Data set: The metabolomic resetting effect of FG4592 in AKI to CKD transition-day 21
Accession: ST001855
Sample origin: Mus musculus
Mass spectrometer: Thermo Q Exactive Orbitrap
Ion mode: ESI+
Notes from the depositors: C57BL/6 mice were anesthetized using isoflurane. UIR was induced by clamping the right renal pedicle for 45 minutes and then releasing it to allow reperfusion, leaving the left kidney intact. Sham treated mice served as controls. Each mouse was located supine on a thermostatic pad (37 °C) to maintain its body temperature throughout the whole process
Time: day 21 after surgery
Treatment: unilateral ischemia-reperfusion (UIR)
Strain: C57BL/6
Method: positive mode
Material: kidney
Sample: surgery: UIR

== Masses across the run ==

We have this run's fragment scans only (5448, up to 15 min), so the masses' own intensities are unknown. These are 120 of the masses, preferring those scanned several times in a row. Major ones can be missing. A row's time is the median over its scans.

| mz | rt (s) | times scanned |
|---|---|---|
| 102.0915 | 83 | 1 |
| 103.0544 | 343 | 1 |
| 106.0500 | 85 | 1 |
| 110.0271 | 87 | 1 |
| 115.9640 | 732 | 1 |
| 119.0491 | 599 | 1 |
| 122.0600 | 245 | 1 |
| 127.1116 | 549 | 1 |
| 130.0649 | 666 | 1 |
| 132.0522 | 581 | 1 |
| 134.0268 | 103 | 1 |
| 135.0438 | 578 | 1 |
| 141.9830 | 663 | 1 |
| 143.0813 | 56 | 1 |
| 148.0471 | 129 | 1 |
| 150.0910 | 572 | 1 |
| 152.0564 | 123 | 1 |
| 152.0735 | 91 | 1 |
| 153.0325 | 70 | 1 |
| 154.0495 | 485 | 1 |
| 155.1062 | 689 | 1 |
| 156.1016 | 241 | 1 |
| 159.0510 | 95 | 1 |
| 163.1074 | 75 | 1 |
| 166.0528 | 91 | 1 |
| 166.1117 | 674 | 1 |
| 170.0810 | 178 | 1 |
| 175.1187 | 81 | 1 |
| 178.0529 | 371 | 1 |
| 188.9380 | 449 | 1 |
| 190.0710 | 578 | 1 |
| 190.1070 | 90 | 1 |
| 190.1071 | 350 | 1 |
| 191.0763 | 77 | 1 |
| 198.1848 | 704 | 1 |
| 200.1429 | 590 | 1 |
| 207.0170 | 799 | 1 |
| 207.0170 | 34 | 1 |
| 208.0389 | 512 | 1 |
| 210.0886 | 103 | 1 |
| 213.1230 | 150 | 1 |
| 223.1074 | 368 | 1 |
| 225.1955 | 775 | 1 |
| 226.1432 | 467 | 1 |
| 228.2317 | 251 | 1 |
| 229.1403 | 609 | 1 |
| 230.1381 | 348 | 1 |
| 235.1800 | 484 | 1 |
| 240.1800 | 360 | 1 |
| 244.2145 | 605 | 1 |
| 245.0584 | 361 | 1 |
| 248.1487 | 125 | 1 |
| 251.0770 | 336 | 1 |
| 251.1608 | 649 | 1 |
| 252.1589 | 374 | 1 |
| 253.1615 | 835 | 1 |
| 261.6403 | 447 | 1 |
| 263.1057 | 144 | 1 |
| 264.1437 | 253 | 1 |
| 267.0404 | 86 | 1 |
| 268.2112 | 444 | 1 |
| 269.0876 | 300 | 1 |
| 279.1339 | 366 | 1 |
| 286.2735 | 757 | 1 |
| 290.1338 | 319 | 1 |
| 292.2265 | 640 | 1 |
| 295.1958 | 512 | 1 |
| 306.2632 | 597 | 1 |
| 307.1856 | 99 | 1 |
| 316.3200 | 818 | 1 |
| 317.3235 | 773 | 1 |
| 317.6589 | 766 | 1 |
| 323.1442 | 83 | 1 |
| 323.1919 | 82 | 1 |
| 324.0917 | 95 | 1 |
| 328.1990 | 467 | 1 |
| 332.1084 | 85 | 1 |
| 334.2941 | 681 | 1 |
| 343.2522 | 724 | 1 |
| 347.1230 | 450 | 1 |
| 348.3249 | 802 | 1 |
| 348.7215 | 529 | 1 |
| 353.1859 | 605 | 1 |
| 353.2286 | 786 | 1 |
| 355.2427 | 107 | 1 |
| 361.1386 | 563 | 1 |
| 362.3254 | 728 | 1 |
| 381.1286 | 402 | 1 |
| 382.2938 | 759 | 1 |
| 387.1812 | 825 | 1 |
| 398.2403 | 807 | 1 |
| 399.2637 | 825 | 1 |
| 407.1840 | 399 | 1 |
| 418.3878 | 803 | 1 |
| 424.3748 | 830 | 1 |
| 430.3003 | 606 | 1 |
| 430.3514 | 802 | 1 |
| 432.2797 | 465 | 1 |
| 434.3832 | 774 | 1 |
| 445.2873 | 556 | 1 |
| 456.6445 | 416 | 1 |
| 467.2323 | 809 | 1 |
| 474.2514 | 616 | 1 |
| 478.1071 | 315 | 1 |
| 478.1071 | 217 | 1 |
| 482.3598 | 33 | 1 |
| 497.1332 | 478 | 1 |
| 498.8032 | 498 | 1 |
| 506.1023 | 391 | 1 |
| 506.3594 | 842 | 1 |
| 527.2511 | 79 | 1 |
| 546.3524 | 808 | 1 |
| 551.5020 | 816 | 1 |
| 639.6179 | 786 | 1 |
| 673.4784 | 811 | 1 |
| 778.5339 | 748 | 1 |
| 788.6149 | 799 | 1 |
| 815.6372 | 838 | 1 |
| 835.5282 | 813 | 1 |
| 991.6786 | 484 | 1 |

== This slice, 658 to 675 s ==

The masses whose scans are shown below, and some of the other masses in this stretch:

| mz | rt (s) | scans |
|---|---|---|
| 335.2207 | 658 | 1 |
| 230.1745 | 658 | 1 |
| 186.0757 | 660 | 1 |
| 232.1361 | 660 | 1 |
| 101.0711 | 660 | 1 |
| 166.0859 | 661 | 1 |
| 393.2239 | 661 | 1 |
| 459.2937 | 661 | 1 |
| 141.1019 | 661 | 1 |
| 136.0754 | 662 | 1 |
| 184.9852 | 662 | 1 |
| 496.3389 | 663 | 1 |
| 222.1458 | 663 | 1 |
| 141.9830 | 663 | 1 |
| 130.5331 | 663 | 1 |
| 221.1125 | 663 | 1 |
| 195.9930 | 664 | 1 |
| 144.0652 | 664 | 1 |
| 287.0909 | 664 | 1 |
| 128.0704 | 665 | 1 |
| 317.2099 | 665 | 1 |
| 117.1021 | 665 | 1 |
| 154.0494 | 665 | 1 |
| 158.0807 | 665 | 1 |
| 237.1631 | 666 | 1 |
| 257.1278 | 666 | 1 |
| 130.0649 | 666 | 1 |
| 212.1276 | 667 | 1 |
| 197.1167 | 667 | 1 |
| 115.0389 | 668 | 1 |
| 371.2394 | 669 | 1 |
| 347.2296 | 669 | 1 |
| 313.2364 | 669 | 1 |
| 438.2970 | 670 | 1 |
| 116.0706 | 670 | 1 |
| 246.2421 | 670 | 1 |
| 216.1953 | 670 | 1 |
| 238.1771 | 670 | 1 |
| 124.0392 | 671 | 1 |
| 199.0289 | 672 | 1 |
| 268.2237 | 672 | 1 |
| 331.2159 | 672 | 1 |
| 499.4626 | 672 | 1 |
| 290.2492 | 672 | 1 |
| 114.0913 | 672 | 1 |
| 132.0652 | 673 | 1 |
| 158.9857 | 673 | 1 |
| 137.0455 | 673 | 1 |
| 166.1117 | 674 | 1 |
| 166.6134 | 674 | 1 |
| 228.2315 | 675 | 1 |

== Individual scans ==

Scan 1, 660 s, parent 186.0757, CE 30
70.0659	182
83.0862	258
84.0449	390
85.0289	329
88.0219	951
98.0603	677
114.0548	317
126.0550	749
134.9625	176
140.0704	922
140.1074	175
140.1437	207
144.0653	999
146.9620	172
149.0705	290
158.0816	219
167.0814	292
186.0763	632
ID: Composition C8H12NO4+; not identified further. Estimated probability 0.98.
Annotated peaks:
70.0659 C4H8N+
83.0862 C6H11+
84.0449 C4H6NO+
85.0289 C4H5O2+
98.0603 C5H8NO+
114.0548 C5H8NO2+
126.0550 C6H8NO2+
140.0704 C7H10NO2+
144.0653 C6H10NO3+
158.0816 C7H12NO3+
186.0763 C8H12NO4+ (precursor)

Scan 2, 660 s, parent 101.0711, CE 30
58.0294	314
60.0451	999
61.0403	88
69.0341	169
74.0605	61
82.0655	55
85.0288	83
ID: Composition C4H9N2O+; not identified further. Estimated probability 0.99.
Annotated peaks:
58.0294 C2H4NO+
60.0451 C2H6NO+
74.0605 C3H8NO+

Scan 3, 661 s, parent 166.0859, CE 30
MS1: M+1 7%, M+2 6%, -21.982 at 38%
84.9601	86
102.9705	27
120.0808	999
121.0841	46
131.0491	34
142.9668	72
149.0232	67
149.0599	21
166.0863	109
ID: Composition C9H12NO2+; not identified further. Estimated probability 1.00. Likely class: Carboxylic acids and derivatives.
Annotated peaks:
120.0808 C8H10N+
166.0863 C9H12NO2+ (precursor)

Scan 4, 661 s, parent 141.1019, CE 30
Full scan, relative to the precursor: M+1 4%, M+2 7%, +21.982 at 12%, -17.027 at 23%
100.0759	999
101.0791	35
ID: Composition C7H13N2O+; not identified further. Estimated probability 1.00.
Annotated peaks:
100.0759 C5H10NO+

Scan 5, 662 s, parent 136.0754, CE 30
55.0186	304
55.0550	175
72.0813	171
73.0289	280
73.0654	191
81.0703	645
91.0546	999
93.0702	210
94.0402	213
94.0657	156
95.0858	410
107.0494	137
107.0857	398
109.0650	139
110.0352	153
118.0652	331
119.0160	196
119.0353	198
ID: Composition C8H10NO+; not identified further. Estimated probability 0.96.
Annotated peaks:
55.0186 C3H3O+
55.0550 C4H7+
81.0703 C6H9+
91.0546 C7H7+
93.0702 C7H9+
94.0657 C6H8N+
107.0494 C7H7O+
109.0650 C7H9O+
118.0652 C8H8N+

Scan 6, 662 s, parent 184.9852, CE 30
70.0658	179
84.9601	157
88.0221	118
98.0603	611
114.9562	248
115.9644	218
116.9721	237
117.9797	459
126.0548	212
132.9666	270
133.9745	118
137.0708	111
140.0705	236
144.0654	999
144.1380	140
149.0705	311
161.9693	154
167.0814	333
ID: Not annotated. The spectrum may be mixed.

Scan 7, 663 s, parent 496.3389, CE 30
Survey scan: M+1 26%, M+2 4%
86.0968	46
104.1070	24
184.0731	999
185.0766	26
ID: Level 3: LPC 16:0 | C24H50NO7P | [M+H]+.
Annotated peaks:
86.0968 C5H12N+
184.0731 C5H15NO4P+

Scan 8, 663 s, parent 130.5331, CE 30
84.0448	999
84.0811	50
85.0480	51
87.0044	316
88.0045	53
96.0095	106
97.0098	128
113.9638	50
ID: No annotation. The spectrum may be mixed.

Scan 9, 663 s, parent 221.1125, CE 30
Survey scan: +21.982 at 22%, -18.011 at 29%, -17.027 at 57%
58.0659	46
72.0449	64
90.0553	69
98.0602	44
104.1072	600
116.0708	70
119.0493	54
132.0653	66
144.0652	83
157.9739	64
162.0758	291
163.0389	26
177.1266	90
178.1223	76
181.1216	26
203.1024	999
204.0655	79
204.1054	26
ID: Likely formula C8H16N2O5 ([M+H]+, ion C8H17N2O5+). Estimated probability 0.85.
Annotated peaks:
58.0659 C3H8N+
72.0449 C3H6NO+
90.0553 C3H8NO2+
98.0602 C5H8NO+
104.1072 C5H14NO+
116.0708 C5H10NO2+
132.0653 C5H10NO3+
144.0652 C6H10NO3+
162.0758 C6H12NO4+
203.1024 C8H15N2O4+
Structure candidates for C8H16N2O5 [M+H]+, most likely first:
5-amino-2-(2,3-dihydroxypropylamino)-5-oxopentanoic acid, NC(=O)CCC(NCC(O)CO)C(=O)O, p=0.08
CC(NC(CCC(N)=O)C(=O)O)C(O)O, p=0.06
not listed, p=0.86

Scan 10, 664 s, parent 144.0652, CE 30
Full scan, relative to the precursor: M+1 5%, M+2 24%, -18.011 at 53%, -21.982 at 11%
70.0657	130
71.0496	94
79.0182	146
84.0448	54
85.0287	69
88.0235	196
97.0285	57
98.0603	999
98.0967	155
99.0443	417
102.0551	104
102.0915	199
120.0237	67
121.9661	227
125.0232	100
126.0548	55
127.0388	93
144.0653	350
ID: Composition C6H10NO3+; not identified further. Estimated probability 0.98.
Annotated peaks:
70.0657 C4H8N+
71.0496 C4H7O+
79.0182 C5H3O+
84.0448 C4H6NO+
85.0287 C4H5O2+
97.0285 C5H5O2+
98.0603 C5H8NO+
99.0443 C5H7O2+
102.0551 C4H8NO2+
126.0548 C6H8NO2+
127.0388 C6H7O3+
144.0653 C6H10NO3+ (precursor)

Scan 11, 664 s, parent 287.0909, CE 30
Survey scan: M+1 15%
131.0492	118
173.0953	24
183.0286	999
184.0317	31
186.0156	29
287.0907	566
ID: Likely formula C16H14O5 ([M+H]+, ion C16H15O5+). Estimated probability 0.99.
Annotated peaks:
131.0492 C9H7O+
183.0286 C8H7O5+
287.0907 C16H15O5+ (precursor)

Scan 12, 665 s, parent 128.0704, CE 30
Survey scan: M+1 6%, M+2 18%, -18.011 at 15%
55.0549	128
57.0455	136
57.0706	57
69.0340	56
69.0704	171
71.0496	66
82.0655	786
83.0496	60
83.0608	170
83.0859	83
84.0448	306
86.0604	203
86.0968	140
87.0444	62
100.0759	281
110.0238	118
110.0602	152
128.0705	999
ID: Composition C6H10NO2+; not identified further. Estimated probability 1.00.
Annotated peaks:
55.0549 C4H7+
57.0706 C4H9+
69.0340 C4H5O+
69.0704 C5H9+
71.0496 C4H7O+
82.0655 C5H8N+
83.0496 C5H7O+
84.0448 C4H6NO+
86.0604 C4H8NO+
87.0444 C4H7O2+
100.0759 C5H10NO+
110.0602 C6H8NO+
128.0705 C6H10NO2+ (precursor)

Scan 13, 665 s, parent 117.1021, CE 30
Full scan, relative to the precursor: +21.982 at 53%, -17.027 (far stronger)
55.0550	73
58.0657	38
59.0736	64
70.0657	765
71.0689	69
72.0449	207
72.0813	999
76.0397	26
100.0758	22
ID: Composition C5H13N2O+; not identified further. Estimated probability 1.00.
Annotated peaks:
55.0550 C4H7+
70.0657 C4H8N+
72.0449 C3H6NO+
72.0813 C4H10N+

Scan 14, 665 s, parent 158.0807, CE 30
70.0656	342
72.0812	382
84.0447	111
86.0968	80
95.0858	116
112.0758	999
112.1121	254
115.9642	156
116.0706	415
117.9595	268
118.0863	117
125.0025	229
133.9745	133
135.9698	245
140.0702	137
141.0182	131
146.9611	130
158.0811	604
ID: Composition C7H12NO3+; not identified further. Estimated probability 1.00. Likely class: Carboxylic acids and derivatives.
Annotated peaks:
70.0656 C4H8N+
72.0812 C4H10N+
84.0447 C4H6NO+
86.0968 C5H12N+
112.0758 C6H10NO+
116.0706 C5H10NO2+
140.0702 C7H10NO2+
158.0811 C7H12NO3+ (precursor)
Structure candidates for C7H11NO3 [M+H]+, most likely first:
N-acetylproline, CC(=O)N1CCCC1C(=O)O, p=0.21
not listed, p=0.79

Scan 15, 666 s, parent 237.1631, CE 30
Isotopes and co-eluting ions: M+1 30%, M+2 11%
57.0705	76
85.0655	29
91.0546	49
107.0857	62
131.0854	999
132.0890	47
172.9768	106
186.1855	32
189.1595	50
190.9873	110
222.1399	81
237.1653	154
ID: Composition C18H21+; not identified further. Estimated probability 0.99.
Annotated peaks:
57.0705 C4H9+
91.0546 C7H7+
107.0857 C8H11+
131.0854 C10H11+
237.1653 C18H21+ (precursor)
Structure candidates, most likely first:
1,1-bis(3,5-dimethylphenyl)ethanol, Cc1cc(C)cc(C(C)(O)c2cc(C)cc(C)c2)c1 as [M+H-H2O]+, p=0.08
4-[1-(3,4-dimethylphenyl)ethenyl]-1,2-dimethylbenzene, C=C(c1ccc(C)c(C)c1)c1ccc(C)c(C)c1 as [M+H]+, p=0.05
1-[1-(3,5-dimethylphenyl)ethenyl]-3,5-dimethylbenzene, C=C(c1cc(C)cc(C)c1)c1cc(C)cc(C)c1 as [M+H]+, p=0.04
1,1-bis(2,5-dimethylphenyl)ethanol, Cc1ccc(C)c(C(C)(O)c2cc(C)ccc2C)c1 as [M+H-H2O]+, p=0.03
not listed, p=0.80

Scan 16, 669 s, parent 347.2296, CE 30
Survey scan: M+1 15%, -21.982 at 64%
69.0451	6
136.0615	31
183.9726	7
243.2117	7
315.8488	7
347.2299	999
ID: Fragments with one fitting formula: 136.0615 C5H6N5+, 69.0451 C3H5N2+. Commonly read as 136.0615 (protonated adenine), though other structures fit.

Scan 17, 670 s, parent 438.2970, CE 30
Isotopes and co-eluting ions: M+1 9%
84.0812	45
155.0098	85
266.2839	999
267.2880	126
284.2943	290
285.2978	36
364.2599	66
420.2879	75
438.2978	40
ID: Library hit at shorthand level: LPE O-16:1 | C21H44NO6P | [M+H]+. (ether lysophosphatidylethanolamine).
Annotated peaks:
84.0812 C5H10N+
155.0098 C3H8O5P+
266.2839 C18H36N+
284.2943 C18H38NO+
420.2879 C21H43NO5P+
438.2978 C21H45NO6P+ (precursor)

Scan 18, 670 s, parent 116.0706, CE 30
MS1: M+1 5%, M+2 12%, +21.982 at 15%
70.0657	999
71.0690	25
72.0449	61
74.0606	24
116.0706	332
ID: Composition C5H10NO2+; not identified further. Estimated probability 1.00. Likely class: Carboxylic acids and derivatives.
Annotated peaks:
70.0657 C4H8N+
72.0449 C3H6NO+
116.0706 C5H10NO2+ (precursor)

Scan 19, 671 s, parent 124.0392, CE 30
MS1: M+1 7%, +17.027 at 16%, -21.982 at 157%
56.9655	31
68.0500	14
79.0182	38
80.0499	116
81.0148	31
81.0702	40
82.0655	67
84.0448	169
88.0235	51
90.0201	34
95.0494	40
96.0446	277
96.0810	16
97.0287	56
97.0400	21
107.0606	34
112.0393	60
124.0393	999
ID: Composition C6H6NO2+; not identified further. Estimated probability 1.00.
Annotated peaks:
68.0500 C4H6N+
79.0182 C5H3O+
80.0499 C5H6N+
96.0446 C5H6NO+
97.0287 C5H5O2+
124.0393 C6H6NO2+ (precursor)

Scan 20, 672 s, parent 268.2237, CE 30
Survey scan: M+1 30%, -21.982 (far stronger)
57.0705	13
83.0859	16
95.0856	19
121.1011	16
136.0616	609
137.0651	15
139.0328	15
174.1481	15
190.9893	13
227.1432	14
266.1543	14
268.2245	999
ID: Composition C14H31NNaO2+; not identified further. Another ion of the same compound would help confirm this.

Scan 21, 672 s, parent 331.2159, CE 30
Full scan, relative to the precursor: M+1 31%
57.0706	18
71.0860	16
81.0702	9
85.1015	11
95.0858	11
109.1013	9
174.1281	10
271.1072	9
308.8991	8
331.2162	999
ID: Composition C23H27N2+; not identified further. A better scan would help confirm this. Estimated probability 0.98.
Annotated peaks:
57.0706 C4H9+
71.0860 C5H11+
81.0702 C6H9+
85.1015 C6H13+
95.0858 C7H11+
109.1013 C8H13+
174.1281 C12H16N+
331.2162 C23H27N2+ (precursor)
Structure candidates for C23H26N2 [M+H]+, most likely first:
Leucomalachite green, CN(C)c1ccc(C(c2ccccc2)c2ccc(N(C)C)cc2)cc1, p=0.43
not listed, p=0.57

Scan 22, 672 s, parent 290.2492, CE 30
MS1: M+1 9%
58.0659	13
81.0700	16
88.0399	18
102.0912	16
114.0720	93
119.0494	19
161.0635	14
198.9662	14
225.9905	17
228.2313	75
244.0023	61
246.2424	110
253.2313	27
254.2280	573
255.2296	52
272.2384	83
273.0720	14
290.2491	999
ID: Precursor loses H2O to 272.2384, 2 H2O to 254.2280.

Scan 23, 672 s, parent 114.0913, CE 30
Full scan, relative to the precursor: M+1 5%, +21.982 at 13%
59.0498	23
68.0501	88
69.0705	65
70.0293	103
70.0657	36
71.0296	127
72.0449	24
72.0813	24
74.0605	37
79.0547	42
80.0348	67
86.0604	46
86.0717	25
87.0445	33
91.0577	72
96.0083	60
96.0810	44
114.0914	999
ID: Likely formula C6H11NO ([M+H]+, ion C6H12NO+). Estimated probability 0.77.
Annotated peaks:
59.0498 C3H7O+
68.0501 C4H6N+
69.0705 C5H9+
70.0293 C3H4NO+
70.0657 C4H8N+
72.0449 C3H6NO+
72.0813 C4H10N+
74.0605 C3H8NO+
79.0547 C6H7+
86.0604 C4H8NO+
96.0810 C6H10N+
114.0914 C6H12NO+ (precursor)
Structure candidates for C6H11NO [M+H]+, most likely first:
Caprolactam, OC1=NCCCCC1, p=0.22
2-hydroxyhexanenitrile, CCCCC(O)C#N, p=0.04
not listed, p=0.74

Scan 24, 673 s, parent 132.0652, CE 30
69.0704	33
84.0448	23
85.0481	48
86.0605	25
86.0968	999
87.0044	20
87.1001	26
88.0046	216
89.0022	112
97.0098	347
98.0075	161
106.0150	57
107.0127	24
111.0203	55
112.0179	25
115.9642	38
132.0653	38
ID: Best ion formula, uncertain: C5H10NO3+. Much of the strong signal is not assigned to this ion. The spectrum may be mixed.

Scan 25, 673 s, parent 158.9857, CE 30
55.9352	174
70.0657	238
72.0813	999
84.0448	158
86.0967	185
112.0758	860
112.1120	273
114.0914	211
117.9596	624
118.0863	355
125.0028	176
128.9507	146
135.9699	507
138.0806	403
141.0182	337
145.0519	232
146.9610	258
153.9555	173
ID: No annotation. The spectrum may be mixed.

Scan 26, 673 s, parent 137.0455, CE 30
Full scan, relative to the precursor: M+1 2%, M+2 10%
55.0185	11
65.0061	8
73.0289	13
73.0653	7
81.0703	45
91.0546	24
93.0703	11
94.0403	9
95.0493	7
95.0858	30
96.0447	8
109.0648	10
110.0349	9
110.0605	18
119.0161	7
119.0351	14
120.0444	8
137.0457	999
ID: Composition C5H5N4O+; not identified further.

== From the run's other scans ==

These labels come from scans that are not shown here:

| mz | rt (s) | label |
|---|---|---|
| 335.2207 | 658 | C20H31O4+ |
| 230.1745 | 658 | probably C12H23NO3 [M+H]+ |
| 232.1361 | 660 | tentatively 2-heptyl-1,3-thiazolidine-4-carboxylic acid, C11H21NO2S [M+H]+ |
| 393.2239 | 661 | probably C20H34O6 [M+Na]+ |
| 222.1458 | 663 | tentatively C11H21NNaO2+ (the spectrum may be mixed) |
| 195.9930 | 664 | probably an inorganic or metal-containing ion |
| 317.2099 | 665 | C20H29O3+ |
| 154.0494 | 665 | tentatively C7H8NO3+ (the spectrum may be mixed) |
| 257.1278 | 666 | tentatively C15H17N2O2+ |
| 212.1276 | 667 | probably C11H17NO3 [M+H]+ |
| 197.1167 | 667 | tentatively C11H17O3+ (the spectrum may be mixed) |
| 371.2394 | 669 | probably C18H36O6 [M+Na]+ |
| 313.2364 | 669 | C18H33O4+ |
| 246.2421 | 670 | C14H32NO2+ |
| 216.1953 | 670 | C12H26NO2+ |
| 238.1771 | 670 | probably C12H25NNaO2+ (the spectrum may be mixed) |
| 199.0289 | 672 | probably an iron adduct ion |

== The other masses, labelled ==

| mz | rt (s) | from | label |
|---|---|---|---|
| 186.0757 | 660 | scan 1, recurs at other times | C8H12NO4+ (perhaps background, or a peak's tail) |
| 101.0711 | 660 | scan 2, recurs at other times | C4H9N2O+ (perhaps background, or a peak's tail) |
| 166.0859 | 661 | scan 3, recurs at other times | C9H12NO2+ (perhaps background, or a peak's tail) |
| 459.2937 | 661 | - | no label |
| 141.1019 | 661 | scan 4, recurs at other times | C7H13N2O+ (perhaps background, or a peak's tail) |
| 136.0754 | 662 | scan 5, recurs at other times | C8H10NO+ (perhaps background, or a peak's tail) |
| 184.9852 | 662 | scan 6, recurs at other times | no label (perhaps background, or a peak's tail) |
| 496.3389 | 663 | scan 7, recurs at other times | LPC 16:0, C24H50NO7P [M+H]+ (perhaps background, or a peak's tail) |
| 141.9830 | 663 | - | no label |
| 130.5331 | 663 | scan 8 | no label |
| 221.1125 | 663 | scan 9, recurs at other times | probably C8H16N2O5 [M+H]+ (perhaps background, or a peak's tail) |
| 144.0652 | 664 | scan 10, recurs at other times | C6H10NO3+ (perhaps background, or a peak's tail) |
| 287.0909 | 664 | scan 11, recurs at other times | probably C16H14O5 [M+H]+ (perhaps background, or a peak's tail) |
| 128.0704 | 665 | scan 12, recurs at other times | C6H10NO2+ (perhaps background, or a peak's tail) |
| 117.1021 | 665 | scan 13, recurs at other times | C5H13N2O+ (perhaps background, or a peak's tail) |
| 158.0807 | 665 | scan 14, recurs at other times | C7H12NO3+ (perhaps background, or a peak's tail) |
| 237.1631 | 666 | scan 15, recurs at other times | C18H21+ (perhaps background, or a peak's tail) |
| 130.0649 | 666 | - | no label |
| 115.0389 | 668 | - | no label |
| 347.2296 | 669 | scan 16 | no label |
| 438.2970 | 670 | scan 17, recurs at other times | putatively LPE O-16:1, C21H44NO6P [M+H]+ (perhaps background, or a peak's tail) |
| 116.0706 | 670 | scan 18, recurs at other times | C5H10NO2+ (perhaps background, or a peak's tail) |
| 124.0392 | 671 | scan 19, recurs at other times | C6H6NO2+ (perhaps background, or a peak's tail) |
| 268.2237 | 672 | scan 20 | probably C14H31NNaO2+ |
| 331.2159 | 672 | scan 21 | probably C23H27N2+ |
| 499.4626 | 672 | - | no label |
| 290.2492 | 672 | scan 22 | no label |
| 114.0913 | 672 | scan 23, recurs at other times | probably C6H11NO [M+H]+ (perhaps background, or a peak's tail) |
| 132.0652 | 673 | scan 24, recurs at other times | tentatively C5H10NO3+ (the spectrum may be mixed) (perhaps background, or a peak's tail) |
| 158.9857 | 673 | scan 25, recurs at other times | no label (perhaps background, or a peak's tail) |
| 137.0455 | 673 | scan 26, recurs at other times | probably C5H5N4O+ (perhaps background, or a peak's tail) |
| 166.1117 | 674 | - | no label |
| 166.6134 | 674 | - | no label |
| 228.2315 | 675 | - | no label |